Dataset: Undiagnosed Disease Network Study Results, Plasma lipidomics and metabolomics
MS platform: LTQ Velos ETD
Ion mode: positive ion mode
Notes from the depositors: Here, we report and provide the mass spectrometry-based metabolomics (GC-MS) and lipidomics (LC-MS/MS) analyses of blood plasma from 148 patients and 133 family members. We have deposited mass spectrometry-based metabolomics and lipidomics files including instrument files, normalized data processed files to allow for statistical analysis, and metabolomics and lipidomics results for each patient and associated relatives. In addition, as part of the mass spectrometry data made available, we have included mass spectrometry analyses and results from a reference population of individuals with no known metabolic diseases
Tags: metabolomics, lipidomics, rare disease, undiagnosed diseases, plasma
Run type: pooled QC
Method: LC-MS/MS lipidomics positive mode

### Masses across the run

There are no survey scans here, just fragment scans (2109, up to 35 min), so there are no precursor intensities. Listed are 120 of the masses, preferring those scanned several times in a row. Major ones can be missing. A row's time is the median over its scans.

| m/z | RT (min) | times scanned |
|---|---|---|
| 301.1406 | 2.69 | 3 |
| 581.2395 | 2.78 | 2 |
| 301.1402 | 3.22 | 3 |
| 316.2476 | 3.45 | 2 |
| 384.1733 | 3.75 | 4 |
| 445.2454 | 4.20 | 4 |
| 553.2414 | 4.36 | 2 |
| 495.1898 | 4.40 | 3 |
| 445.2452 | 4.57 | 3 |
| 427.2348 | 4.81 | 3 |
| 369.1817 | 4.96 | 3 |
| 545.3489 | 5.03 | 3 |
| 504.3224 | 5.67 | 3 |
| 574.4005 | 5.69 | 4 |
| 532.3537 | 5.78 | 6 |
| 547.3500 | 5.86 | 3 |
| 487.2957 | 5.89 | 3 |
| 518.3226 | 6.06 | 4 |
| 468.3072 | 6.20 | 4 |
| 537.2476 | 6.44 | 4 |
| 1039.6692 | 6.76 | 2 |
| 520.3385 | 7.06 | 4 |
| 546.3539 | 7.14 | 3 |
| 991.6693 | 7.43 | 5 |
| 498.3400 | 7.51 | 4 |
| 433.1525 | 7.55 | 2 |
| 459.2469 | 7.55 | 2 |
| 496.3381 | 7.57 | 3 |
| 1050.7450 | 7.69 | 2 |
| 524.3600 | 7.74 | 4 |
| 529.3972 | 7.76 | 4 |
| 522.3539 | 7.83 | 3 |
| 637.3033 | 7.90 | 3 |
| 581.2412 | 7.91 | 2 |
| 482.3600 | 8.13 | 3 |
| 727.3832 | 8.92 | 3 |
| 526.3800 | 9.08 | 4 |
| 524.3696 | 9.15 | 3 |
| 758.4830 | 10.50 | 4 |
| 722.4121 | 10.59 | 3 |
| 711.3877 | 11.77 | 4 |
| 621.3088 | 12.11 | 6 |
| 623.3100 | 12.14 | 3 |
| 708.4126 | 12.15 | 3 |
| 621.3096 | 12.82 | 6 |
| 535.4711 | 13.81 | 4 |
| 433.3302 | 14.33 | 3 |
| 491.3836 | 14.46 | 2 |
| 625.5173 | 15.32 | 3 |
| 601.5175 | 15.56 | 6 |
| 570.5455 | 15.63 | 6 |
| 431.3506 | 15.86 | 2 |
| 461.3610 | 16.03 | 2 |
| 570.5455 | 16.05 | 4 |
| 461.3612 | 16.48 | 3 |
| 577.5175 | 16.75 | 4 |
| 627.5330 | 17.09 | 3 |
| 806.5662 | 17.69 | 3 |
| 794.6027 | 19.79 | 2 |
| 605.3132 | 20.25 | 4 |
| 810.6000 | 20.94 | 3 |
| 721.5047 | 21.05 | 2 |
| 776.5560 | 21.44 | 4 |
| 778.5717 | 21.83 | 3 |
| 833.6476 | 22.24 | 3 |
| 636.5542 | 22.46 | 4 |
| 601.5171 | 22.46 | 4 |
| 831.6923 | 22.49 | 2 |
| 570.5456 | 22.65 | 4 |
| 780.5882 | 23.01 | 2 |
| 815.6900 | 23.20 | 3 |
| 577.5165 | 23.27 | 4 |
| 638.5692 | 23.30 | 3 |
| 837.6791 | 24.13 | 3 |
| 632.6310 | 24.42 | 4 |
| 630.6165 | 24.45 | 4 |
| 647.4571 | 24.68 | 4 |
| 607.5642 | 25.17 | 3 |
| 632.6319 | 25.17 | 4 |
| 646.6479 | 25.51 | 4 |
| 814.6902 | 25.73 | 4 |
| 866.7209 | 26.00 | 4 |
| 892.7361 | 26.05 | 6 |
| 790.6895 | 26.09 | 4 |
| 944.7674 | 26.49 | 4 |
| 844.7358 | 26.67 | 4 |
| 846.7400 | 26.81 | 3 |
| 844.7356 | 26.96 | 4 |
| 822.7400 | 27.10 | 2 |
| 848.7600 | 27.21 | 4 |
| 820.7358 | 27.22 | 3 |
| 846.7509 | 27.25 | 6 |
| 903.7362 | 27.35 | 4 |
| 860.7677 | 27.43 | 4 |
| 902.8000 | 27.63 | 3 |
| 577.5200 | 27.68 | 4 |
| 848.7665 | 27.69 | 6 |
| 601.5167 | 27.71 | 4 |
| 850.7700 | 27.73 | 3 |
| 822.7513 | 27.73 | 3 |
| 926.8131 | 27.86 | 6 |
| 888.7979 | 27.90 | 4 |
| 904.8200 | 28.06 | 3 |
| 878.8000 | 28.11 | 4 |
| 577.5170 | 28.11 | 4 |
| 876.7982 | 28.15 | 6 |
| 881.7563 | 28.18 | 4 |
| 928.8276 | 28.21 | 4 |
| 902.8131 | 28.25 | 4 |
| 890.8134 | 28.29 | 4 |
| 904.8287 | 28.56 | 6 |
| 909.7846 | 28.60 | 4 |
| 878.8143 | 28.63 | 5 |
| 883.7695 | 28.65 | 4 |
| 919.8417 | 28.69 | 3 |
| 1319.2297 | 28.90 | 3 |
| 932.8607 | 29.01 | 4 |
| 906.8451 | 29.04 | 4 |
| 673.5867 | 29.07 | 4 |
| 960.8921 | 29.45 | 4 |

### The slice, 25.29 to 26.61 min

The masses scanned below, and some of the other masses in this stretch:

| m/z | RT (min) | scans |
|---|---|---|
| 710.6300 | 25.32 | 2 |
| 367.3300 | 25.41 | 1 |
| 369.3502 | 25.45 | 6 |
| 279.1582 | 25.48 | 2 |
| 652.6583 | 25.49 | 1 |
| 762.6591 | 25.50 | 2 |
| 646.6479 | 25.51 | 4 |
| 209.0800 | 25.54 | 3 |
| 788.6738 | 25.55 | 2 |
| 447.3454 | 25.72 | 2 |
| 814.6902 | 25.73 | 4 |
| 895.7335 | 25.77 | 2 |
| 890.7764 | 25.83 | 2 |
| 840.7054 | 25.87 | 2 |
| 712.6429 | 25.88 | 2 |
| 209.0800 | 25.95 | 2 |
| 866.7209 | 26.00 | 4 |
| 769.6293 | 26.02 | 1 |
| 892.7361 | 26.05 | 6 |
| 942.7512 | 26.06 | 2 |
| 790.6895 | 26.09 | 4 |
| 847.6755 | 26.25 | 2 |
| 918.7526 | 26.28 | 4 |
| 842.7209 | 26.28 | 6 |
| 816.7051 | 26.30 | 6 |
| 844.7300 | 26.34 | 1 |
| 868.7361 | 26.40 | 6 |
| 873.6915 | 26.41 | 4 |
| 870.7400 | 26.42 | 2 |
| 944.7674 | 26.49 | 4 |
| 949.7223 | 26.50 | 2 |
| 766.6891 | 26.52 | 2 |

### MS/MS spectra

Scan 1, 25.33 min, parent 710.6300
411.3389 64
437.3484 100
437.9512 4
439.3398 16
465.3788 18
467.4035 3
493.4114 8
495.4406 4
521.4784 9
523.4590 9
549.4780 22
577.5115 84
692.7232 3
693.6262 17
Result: Ion formula C43H84NO6+; adduct and structure open. This scan alone may not settle the call.

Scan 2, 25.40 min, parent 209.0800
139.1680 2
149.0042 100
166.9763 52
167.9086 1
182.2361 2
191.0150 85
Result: Ion formula probably C11H13O4+. This scan alone may not settle the call. Much of the strong signal is not assigned to this ion.

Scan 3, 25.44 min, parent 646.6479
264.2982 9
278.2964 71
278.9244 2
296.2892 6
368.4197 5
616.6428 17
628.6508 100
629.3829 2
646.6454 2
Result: Ion formula C43H84NO2+; adduct and structure open. This scan alone may not settle the call. Much of the strong signal is not assigned to this ion.

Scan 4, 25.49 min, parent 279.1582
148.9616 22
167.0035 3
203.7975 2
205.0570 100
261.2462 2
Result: Ion formula probably C16H23O4+. Much of the strong signal is not assigned to this ion.

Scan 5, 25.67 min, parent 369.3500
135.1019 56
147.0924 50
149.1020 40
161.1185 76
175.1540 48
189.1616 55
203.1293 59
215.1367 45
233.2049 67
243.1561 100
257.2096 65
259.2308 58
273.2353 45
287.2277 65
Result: Ion formula probably C27H45+. This scan alone may not settle the call. Much of the strong signal is not assigned to this ion.

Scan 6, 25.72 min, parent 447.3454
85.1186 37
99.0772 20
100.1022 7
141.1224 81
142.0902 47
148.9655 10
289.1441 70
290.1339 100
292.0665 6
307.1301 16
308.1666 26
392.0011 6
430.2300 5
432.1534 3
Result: Ion formula probably C28H47O4+. This scan alone may not settle the call. Much of the strong signal is not assigned to this ion.

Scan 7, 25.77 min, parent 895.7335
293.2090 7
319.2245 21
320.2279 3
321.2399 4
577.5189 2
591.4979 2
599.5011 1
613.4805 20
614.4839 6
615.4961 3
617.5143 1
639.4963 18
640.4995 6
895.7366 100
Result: Ion formula probably C55H100NaO7+.
Annotated peaks: 293.2090 C16H30NaO3+; 319.2245 C18H32NaO3+; 321.2399 C18H34NaO3+; 577.5189 C37H69O4+; 591.4979 C37H67O5+; 617.5143 C39H69O5+; 639.4963 C39H68NaO5+; 895.7366 precursor

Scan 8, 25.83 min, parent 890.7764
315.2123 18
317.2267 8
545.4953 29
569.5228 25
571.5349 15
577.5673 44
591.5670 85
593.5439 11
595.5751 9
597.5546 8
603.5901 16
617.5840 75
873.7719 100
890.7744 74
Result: Ion formula probably C55H104NO7+. This scan alone may not settle the call.

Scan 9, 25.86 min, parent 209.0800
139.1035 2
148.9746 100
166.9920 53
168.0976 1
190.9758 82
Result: Reads as inorganic or metal-containing ion.

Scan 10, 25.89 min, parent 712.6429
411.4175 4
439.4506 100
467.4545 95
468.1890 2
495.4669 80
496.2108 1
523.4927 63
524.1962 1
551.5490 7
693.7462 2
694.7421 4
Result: Ion formula probably C43H86NO6+.

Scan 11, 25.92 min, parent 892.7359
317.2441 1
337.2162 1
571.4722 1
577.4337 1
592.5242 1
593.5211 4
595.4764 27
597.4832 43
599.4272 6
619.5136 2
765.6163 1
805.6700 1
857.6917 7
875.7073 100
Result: C57H98NO6+; most likely C57H94O6 as [M+NH4]+. No structure assigned. Class: Glycerolipids.
Annotated peaks: 599.4272 C37H59O6+; 875.7073 C57H95O6+ (loss of NH3)

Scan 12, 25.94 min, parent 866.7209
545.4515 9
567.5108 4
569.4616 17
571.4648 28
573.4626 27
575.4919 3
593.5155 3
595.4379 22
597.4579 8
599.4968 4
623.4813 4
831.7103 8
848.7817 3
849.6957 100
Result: C55H96NO6+; most likely C55H92O6 as [M+NH4]+. No structure assigned. Class: Glycerolipids. This scan alone may not settle the call.
Annotated peaks: 849.6957 C55H93O6+ (loss of NH3)

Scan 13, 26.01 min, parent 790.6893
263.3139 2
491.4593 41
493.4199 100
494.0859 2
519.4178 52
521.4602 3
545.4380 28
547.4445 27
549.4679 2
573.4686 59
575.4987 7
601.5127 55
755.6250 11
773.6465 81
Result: Ion formula probably C49H92NO6+. Much of the strong signal is not assigned to this ion.

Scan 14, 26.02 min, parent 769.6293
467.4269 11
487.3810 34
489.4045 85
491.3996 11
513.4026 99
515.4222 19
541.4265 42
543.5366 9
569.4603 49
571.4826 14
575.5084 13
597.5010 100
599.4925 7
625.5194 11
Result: Ion formula probably C47H86NaO6+. This scan alone may not settle the call.

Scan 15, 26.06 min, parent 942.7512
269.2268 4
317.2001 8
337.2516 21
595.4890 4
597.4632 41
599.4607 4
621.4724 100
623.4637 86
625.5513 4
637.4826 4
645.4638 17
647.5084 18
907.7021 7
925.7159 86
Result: Ion formula probably C61H100NO6+. This scan alone may not settle the call.
Annotated peaks: 337.2516 C24H33O+; 597.4632 C42H61O2+; 621.4724 C40H63NO4+•; 623.4637 C40H63O5+; 647.5084 C39H69NO6+•

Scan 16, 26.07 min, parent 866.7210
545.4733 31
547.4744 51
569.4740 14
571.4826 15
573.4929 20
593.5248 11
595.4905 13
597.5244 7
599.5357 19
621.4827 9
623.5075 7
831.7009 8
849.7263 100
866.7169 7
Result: Ion formula probably C55H96NO6+.

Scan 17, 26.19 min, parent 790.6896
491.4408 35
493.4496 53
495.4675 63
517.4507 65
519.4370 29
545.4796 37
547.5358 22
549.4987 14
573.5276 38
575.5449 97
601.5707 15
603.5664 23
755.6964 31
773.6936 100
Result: Ion formula probably C49H92NO6+.

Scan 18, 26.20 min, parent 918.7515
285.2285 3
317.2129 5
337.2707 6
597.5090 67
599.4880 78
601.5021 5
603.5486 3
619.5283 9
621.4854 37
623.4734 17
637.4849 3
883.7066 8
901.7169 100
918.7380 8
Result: Ion formula probably C59H100NO6+. Class: Glycerolipids. This scan alone may not settle the call.
Annotated peaks: 597.5090 C36H69O6+; 599.4880 C38H65NO4+•; 619.5283 C39H71O5+; 621.4854 C41H65O4+

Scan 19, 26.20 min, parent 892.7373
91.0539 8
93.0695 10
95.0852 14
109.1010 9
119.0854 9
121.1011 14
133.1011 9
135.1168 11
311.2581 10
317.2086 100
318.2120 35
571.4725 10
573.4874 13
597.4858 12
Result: Ion formula C57H98NO6+; adduct and structure open.

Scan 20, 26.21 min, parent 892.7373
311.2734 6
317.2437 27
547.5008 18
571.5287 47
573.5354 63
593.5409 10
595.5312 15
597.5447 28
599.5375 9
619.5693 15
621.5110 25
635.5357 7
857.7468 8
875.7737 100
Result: Ion formula probably C57H98NO6+.

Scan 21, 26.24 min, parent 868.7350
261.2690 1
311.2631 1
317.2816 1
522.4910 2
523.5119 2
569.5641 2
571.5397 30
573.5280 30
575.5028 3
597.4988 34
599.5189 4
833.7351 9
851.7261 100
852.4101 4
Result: Ion formula probably C55H98NO6+. This scan alone may not settle the call. Much of the strong signal is not assigned to this ion.

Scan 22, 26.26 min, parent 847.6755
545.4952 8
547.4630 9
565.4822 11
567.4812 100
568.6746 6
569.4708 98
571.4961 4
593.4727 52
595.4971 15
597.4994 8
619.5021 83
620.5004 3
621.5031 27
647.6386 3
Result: Ion formula C53H92NaO6+; adduct and structure open. This scan alone may not settle the call.

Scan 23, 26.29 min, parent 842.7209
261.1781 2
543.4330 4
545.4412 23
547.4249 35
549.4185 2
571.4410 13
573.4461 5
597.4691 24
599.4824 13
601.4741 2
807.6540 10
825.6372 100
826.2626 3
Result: Ion formula C53H96NO6+; adduct and structure open. This scan alone may not settle the call. Much of the strong signal is not assigned to this ion.

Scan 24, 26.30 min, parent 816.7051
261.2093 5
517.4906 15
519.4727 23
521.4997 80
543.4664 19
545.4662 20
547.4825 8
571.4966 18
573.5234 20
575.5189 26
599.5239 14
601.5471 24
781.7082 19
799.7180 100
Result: Ion formula probably C51H94NO6+.

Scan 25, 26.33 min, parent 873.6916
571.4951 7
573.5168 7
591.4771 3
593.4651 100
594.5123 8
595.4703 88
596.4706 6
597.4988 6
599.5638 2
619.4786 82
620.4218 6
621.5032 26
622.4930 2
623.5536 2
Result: Ion formula probably C55H94NaO6+. This scan alone may not settle the call.

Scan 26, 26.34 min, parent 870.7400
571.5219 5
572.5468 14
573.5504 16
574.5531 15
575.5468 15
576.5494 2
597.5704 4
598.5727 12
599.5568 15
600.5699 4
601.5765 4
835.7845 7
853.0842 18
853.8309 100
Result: Ion formula probably C55H98NO6+. The selected precursor is its M+2 isotope peak.

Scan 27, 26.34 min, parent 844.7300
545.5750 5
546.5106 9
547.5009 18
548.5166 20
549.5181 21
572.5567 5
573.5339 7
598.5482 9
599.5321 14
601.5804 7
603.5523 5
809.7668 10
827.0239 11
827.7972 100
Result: Ion formula probably C53H96NO6+. The selected precursor is its M+2 isotope peak.

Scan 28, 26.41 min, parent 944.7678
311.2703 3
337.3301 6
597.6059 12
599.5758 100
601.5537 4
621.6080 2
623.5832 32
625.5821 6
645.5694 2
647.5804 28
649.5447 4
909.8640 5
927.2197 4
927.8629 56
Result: Ion formula probably C61H102NO6+. This scan alone may not settle the call.
Annotated peaks: 599.5758 C41H75O2+; 601.5537 C40H73O3+

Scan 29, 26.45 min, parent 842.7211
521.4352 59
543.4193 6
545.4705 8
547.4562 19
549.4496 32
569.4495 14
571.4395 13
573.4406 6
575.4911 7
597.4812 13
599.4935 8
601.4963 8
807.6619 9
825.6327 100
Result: Ion formula probably C53H96NO6+. Much of the strong signal is not assigned to this ion.

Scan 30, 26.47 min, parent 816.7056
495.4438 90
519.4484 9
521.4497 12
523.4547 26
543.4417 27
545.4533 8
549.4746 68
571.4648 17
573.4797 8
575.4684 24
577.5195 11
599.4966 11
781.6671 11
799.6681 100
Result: Ion formula C51H94NO6+; adduct and structure open.
Annotated peaks: 495.4438 C34H57NO+•; 543.4417 C35H59O4+; 545.4533 C35H61O4+; 549.4746 C34H63NO4+•; 575.4684 C36H63O5+; 577.5195 C37H69O4+; 781.6671 C51H89O5+ (loss of H2O + NH3)

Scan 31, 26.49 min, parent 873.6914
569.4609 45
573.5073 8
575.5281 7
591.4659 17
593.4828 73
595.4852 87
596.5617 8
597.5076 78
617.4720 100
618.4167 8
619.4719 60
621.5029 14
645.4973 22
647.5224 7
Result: C55H94NaO6+; most likely C55H94O6 as [M+Na]+. No structure assigned. Class: Glycerolipids. This scan alone may not settle the call.
Annotated peaks: 573.5073 C34H69O6+; 595.4852 C41H64NaO+; 617.4720 C36H66NaO6+; 619.4719 C41H63O4+; 621.5029 C36H70NaO6+

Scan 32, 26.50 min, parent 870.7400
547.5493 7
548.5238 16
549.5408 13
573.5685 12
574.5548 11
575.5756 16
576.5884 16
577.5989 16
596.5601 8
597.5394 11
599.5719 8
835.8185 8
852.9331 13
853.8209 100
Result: Ion formula C55H98NO6+; adduct and structure open. The selected precursor is its M+2 isotope peak.

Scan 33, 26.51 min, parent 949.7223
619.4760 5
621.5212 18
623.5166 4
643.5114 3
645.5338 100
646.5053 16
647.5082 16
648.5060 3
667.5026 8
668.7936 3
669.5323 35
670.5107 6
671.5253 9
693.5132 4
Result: Ion formula probably C61H98NaO6+.
Annotated peaks: 646.5053 C45H67NaO+•; 667.5026 C44H68NaO3+; 671.5253 C42H71O6+

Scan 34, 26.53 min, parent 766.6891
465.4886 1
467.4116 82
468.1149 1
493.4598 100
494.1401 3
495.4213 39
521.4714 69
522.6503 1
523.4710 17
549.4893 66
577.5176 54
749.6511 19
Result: C47H92NO6+; most likely C47H88O6 as [M+NH4]+. No structure assigned.

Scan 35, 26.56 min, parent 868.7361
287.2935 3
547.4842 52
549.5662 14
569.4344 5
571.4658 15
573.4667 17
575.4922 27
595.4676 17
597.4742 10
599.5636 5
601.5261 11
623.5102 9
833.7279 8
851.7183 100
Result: Elutes with scan 31, and the two masses fit one molecule, C55H94O6, as [M+Na]+ there and [M+NH4]+ here. That would make the ion C55H98NO6+.

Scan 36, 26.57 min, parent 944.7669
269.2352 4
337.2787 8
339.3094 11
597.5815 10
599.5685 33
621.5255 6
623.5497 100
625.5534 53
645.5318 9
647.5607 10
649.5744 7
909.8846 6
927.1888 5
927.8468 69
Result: Ion formula probably C61H102NO6+. Class: Glycerolipids.
Annotated peaks: 597.5815 C38H77O4+; 625.5534 C42H73O3+; 647.5607 C41H75O5+; 649.5744 C41H77O5+

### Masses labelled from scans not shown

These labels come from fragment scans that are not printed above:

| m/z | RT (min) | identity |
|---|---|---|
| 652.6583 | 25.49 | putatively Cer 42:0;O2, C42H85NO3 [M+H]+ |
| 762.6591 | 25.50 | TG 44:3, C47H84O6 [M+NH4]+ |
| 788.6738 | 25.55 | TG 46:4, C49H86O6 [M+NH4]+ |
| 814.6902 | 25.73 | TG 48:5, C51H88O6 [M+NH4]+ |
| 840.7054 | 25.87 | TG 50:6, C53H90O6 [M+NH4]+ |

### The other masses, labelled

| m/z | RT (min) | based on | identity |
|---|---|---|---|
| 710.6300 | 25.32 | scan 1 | probably C43H84NO6+ |
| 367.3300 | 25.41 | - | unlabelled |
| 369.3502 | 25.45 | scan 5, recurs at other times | tentatively C27H45+ (the spectrum may be mixed) (perhaps background, or a peak's tail) |
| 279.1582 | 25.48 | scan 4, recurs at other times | tentatively C16H23O4+ (the spectrum may be mixed) (perhaps background, or a peak's tail) |
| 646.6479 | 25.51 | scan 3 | probably C43H84NO2+ (the spectrum may be mixed) |
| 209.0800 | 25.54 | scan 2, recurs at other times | tentatively C11H13O4+ (the spectrum may be mixed) (perhaps background, or a peak's tail) |
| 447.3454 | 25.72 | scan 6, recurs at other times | tentatively C28H47O4+ (the spectrum may be mixed) (perhaps background, or a peak's tail) |
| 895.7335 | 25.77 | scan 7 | tentatively C55H100NaO7+ |
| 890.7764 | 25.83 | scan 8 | tentatively C55H104NO7+ |
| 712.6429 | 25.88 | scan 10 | tentatively C43H86NO6+ |
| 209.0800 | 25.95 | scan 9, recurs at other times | probably an inorganic or metal-containing ion (perhaps background, or a peak's tail) |
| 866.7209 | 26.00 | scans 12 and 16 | probably C55H92O6 [M+NH4]+ |
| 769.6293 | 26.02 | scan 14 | tentatively C47H86NaO6+ |
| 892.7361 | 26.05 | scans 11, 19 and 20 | probably C57H94O6 [M+NH4]+ |
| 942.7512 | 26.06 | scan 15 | tentatively C61H100NO6+ |
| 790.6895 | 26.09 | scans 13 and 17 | tentatively C49H92NO6+ (the spectrum may be mixed) |
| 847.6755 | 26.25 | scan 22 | probably C53H92NaO6+ |
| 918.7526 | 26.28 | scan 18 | tentatively C59H100NO6+ |
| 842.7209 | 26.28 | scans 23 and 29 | probably C53H96NO6+ (the spectrum may be mixed) |
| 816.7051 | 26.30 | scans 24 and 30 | tentatively C51H94NO6+ |
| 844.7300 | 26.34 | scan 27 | perhaps an isotope peak of C53H96NO6+ |
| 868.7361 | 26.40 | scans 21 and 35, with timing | probably [M+NH4]+ of the molecule that gives 873.6915 (C55H94O6) |
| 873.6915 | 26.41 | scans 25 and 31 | probably C55H94O6 [M+Na]+ |
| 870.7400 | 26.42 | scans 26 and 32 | perhaps an isotope peak of C55H98NO6+ |
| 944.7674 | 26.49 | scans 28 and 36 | tentatively C61H102NO6+ |
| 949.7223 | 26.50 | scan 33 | tentatively C61H98NaO6+ |
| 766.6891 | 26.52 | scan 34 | probably C47H88O6 [M+NH4]+ |

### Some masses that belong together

- At 26.41 min, 2 masses probably come from one molecule, C55H94O6: 873.6915 [M+Na]+ and 868.7361 [M+NH4]+.